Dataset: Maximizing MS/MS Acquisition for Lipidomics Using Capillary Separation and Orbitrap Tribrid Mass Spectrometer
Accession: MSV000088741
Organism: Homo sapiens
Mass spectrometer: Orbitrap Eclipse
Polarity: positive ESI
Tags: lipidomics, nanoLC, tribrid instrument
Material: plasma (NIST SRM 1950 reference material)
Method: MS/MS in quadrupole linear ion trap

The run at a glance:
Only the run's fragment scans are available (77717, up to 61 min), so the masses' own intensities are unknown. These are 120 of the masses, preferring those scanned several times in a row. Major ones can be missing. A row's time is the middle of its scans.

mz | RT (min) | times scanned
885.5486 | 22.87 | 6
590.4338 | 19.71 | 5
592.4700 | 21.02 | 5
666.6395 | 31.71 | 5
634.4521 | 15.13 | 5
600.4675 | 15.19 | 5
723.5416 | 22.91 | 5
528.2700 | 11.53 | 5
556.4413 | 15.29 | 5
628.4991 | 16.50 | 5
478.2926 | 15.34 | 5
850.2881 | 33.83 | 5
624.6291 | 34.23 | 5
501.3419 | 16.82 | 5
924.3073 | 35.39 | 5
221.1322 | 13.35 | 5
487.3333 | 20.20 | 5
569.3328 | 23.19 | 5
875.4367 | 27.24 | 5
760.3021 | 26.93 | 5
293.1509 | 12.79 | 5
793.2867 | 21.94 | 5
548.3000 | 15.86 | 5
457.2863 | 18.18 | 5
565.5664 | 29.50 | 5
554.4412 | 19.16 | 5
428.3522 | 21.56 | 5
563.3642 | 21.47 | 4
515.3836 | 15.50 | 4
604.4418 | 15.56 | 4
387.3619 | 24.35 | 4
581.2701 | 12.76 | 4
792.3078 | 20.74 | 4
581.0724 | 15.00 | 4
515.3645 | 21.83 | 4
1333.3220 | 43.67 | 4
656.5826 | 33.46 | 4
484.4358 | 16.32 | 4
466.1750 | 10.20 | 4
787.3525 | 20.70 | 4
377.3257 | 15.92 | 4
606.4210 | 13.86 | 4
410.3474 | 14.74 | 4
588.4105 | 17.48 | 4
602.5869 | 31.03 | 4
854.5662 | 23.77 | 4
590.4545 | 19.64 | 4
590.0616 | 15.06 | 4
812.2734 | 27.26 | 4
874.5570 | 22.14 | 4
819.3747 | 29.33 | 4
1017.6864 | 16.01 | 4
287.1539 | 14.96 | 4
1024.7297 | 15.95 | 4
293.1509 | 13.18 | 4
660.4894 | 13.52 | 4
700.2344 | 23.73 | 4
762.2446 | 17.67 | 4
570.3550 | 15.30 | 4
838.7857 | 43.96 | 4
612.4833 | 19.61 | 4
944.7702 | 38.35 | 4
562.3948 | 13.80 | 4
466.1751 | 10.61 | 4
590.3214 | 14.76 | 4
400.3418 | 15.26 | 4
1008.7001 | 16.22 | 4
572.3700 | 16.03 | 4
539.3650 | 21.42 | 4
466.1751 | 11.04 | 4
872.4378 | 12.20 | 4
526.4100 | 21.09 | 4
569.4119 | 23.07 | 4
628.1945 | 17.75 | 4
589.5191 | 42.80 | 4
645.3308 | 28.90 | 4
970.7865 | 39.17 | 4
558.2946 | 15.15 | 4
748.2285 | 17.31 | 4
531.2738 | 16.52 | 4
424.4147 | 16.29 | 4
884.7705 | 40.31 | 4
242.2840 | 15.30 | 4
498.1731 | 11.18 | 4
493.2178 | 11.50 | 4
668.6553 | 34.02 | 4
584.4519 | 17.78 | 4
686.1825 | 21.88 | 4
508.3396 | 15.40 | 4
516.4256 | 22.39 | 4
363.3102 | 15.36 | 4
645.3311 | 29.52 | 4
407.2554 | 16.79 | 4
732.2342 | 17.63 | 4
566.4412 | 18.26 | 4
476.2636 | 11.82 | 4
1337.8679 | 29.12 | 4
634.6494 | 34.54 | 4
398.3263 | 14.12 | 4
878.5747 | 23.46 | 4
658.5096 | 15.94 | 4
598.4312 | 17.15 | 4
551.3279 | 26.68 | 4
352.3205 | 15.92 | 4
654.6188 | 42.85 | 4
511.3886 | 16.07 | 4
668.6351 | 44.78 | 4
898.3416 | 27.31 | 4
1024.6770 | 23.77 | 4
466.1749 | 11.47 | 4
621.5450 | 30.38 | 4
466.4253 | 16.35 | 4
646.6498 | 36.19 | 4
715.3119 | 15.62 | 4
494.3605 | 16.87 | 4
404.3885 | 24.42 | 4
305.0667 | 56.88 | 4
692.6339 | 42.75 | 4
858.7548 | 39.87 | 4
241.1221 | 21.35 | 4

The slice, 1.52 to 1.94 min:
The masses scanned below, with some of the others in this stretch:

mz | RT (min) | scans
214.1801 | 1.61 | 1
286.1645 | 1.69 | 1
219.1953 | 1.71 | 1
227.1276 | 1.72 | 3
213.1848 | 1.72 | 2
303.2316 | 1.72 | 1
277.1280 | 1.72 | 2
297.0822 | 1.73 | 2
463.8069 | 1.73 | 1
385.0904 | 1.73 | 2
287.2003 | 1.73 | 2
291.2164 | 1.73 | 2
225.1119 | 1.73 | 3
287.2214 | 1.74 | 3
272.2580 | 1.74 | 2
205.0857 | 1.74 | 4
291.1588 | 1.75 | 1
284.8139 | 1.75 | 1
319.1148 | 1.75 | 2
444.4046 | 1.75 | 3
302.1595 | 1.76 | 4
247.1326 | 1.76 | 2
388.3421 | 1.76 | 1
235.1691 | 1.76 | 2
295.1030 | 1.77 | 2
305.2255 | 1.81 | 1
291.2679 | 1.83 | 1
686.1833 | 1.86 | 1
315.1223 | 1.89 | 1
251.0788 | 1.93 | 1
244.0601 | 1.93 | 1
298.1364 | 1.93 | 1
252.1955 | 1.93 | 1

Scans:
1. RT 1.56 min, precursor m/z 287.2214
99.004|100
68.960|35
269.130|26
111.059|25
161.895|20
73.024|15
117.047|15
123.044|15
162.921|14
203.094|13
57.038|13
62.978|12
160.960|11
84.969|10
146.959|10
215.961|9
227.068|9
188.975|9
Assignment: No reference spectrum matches. No formula scored well.

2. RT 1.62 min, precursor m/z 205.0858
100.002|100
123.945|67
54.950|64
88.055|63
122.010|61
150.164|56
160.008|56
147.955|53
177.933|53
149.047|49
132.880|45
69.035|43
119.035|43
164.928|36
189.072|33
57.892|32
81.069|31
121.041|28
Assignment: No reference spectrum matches. No formula scored well.

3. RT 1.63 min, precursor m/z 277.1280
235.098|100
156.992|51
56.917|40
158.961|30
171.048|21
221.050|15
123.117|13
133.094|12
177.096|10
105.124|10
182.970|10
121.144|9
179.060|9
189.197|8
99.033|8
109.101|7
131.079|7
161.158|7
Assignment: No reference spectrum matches. No formula scored well.

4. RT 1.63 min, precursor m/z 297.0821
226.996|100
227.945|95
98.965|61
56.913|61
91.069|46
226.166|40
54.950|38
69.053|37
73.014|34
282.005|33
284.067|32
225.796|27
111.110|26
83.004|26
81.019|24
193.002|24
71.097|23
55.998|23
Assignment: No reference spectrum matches. No formula scored well.

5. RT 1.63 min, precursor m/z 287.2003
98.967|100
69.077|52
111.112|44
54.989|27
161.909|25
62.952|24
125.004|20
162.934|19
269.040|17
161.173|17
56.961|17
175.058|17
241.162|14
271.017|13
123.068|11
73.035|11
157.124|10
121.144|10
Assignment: Ion formula probably C19H27O2+. This scan alone may not settle the call. Much of the strong signal is not assigned to this ion.

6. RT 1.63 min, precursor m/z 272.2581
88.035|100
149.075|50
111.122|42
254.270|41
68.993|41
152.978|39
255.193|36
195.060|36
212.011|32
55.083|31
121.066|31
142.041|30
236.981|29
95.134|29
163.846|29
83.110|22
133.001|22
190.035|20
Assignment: Ion formula probably C16H34NO2+. Much of the strong signal is not assigned to this ion.

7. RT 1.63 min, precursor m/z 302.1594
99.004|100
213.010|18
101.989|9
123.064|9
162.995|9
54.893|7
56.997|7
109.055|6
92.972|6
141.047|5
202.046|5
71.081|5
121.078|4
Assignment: Composition C14H24NO6+; not identified further. This scan alone may not settle the call. Much of the strong signal is not assigned to this ion.

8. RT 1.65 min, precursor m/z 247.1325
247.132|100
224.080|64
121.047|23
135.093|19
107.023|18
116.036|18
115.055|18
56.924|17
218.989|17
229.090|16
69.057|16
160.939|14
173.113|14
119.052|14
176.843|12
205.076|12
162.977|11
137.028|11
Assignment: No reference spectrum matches. No formula scored well.

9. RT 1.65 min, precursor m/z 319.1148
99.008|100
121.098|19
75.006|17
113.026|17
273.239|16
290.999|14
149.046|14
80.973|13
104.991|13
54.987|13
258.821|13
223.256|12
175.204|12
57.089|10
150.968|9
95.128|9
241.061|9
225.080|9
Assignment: Ion formula probably C15H20NaO6+.

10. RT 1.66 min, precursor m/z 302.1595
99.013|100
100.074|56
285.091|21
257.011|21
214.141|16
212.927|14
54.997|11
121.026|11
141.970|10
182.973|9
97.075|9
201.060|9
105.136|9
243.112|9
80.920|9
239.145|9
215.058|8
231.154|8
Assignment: Composition C14H24NO6+; not identified further. This scan alone may not settle the call. Much of the strong signal is not assigned to this ion.

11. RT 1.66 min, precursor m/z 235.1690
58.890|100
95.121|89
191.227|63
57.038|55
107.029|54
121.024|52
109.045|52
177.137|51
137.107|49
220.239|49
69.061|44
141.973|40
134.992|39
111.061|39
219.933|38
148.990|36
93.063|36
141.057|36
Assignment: Ion formula probably C15H23O2+. Much of the strong signal is not assigned to this ion.

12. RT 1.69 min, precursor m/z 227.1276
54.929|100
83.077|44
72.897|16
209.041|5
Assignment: Composition C12H19O4+; not identified further. This scan alone may not settle the call. Much of the strong signal is not assigned to this ion.

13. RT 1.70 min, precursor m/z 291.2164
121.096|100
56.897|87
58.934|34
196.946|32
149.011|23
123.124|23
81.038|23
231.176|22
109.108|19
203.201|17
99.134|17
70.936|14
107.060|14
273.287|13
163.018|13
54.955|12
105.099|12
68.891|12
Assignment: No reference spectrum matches. No formula scored well.

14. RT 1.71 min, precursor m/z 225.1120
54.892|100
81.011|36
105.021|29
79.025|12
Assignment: Composition C12H17O4+; not identified further. This scan alone may not settle the call. Much of the strong signal is not assigned to this ion.

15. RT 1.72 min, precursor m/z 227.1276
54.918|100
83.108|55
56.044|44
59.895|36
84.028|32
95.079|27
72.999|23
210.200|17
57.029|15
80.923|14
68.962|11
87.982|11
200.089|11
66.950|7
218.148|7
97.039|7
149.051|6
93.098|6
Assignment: Composition C12H19O4+; not identified further. This scan alone may not settle the call. Much of the strong signal is not assigned to this ion.

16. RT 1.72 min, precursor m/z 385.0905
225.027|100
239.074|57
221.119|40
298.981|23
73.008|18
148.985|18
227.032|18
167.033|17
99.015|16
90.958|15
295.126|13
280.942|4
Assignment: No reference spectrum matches. Candidate ion formulas, none certain: C14H18N4O7P+ 0.11.

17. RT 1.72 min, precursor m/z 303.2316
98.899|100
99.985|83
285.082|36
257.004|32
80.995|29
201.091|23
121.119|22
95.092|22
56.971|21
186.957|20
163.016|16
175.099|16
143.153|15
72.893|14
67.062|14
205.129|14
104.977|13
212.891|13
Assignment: Ion formula probably C20H31O2+. This scan alone may not settle the call. Much of the strong signal is not assigned to this ion.

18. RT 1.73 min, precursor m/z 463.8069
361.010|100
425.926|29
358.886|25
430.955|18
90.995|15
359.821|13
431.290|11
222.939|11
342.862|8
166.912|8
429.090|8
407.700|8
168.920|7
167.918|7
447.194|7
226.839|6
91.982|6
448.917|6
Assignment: Likely inorganic or metal-containing ion. Estimated probability 0.65.

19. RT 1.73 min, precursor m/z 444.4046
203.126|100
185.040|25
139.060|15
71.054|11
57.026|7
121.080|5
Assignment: Ion formula probably C26H54NO4+.

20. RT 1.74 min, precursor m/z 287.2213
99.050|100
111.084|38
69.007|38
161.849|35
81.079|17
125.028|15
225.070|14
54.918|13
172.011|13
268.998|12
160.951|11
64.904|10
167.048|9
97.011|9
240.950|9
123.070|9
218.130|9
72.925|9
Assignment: Ion formula probably C16H31O4+. This scan alone may not settle the call. Much of the strong signal is not assigned to this ion.

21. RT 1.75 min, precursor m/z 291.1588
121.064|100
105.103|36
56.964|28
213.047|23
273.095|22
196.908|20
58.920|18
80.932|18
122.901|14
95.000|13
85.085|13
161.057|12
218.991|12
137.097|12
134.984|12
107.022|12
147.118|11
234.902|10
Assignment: Ion formula probably C17H23O4+.

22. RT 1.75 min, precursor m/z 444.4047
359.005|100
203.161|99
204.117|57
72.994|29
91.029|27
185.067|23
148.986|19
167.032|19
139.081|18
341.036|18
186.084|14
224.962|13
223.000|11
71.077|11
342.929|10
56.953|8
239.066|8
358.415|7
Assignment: Ion formula probably C26H54NO4+. This scan alone may not settle the call. Much of the strong signal is not assigned to this ion.

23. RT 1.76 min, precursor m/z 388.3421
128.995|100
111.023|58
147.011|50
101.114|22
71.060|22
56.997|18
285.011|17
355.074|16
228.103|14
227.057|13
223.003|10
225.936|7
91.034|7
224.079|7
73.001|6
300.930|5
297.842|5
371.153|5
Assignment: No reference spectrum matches. No formula scored well.

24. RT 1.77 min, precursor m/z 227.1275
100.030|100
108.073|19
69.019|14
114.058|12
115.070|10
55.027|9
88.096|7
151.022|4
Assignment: Ion C12H19O4+, likely [M+H]+ of C12H18O4; structure open. This scan alone may not settle the call. Estimated probability 0.90.
Possible structures for C12H18O4 [M+H]+ (probability): 1,6-Bis(acryloyloxy)hexane, C=CC(=O)OCCCCCCOC(=O)C=C (44%) | (3-methyl-5-prop-2-enoyloxypentyl) prop-2-enoate, C=CC(=O)OCCC(C)CCOC(=O)C=C (7%) | 2-prop-2-enoyloxyhexyl prop-2-enoate, C=CC(=O)OCC(CCCC)OC(=O)C=C (4%) | 5-prop-2-enoyloxyhexyl prop-2-enoate, C=CC(=O)OCCCCC(C)OC(=O)C=C (4%) | something else (41%)

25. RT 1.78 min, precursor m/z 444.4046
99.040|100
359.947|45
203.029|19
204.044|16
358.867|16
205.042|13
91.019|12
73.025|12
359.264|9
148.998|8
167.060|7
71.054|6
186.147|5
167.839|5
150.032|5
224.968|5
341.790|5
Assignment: Ion formula probably C26H54NO4+. This scan alone may not settle the call. Much of the strong signal is not assigned to this ion.

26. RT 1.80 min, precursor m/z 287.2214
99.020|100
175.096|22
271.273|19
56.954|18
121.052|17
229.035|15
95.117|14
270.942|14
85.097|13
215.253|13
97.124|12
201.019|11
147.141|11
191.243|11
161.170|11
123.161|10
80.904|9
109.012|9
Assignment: Ion formula probably C16H31O4+. This scan alone may not settle the call. Much of the strong signal is not assigned to this ion.

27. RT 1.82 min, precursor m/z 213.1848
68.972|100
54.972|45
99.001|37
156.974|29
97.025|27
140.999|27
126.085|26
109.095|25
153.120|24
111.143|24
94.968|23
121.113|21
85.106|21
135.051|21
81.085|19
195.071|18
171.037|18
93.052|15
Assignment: Ion formula probably C13H25O2+. Much of the strong signal is not assigned to this ion.

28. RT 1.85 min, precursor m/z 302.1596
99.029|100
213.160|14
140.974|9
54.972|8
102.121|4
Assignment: Composition C14H24NO6+; not identified further. This scan alone may not settle the call.

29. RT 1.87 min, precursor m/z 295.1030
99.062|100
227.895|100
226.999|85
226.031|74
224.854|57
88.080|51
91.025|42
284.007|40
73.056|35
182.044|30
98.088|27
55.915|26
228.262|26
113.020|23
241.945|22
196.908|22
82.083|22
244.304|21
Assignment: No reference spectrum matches. No formula scored well.

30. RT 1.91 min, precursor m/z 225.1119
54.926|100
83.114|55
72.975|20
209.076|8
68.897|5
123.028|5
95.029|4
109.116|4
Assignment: Composition C12H17O4+; not identified further. This scan alone may not settle the call. Much of the strong signal is not assigned to this ion.

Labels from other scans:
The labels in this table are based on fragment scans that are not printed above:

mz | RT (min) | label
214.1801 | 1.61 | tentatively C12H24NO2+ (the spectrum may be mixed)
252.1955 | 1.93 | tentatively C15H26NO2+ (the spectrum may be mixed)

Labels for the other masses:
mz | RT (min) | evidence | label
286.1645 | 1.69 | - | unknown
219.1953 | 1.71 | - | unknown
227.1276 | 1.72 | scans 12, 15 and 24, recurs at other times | probably C12H18O4 [M+H]+ (perhaps background, or a peak's tail)
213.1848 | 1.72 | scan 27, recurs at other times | tentatively C13H25O2+ (the spectrum may be mixed) (perhaps background, or a peak's tail)
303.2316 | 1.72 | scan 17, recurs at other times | tentatively C20H31O2+ (the spectrum may be mixed) (perhaps background, or a peak's tail)
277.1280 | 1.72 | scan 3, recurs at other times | unknown (perhaps background, or a peak's tail)
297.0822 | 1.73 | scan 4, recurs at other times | unknown (perhaps background, or a peak's tail)
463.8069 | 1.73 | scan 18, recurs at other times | probably an inorganic or metal-containing ion (perhaps background, or a peak's tail)
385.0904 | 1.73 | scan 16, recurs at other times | unknown (perhaps background, or a peak's tail)
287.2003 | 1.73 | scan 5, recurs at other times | tentatively C19H27O2+ (the spectrum may be mixed) (perhaps background, or a peak's tail)
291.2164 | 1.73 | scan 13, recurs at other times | unknown (perhaps background, or a peak's tail)
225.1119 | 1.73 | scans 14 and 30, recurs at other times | probably C12H17O4+ (the spectrum may be mixed) (perhaps background, or a peak's tail)
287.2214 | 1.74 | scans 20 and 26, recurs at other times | tentatively C16H31O4+ (the spectrum may be mixed) (perhaps background, or a peak's tail)
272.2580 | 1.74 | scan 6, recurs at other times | tentatively C16H34NO2+ (the spectrum may be mixed) (perhaps background, or a peak's tail)
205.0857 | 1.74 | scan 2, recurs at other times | unknown (perhaps background, or a peak's tail)
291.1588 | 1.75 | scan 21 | tentatively C17H23O4+
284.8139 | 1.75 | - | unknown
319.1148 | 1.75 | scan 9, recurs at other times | tentatively C15H20NaO6+ (perhaps background, or a peak's tail)
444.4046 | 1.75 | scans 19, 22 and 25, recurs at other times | tentatively C26H54NO4+ (perhaps background, or a peak's tail)
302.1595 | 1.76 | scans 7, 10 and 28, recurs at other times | probably C14H24NO6+ (the spectrum may be mixed) (perhaps background, or a peak's tail)
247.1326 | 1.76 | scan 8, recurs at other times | unknown (perhaps background, or a peak's tail)
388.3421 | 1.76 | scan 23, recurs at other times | unknown (perhaps background, or a peak's tail)
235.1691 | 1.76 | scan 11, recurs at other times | tentatively C15H23O2+ (the spectrum may be mixed) (perhaps background, or a peak's tail)
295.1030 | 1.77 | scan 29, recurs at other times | unknown (perhaps background, or a peak's tail)
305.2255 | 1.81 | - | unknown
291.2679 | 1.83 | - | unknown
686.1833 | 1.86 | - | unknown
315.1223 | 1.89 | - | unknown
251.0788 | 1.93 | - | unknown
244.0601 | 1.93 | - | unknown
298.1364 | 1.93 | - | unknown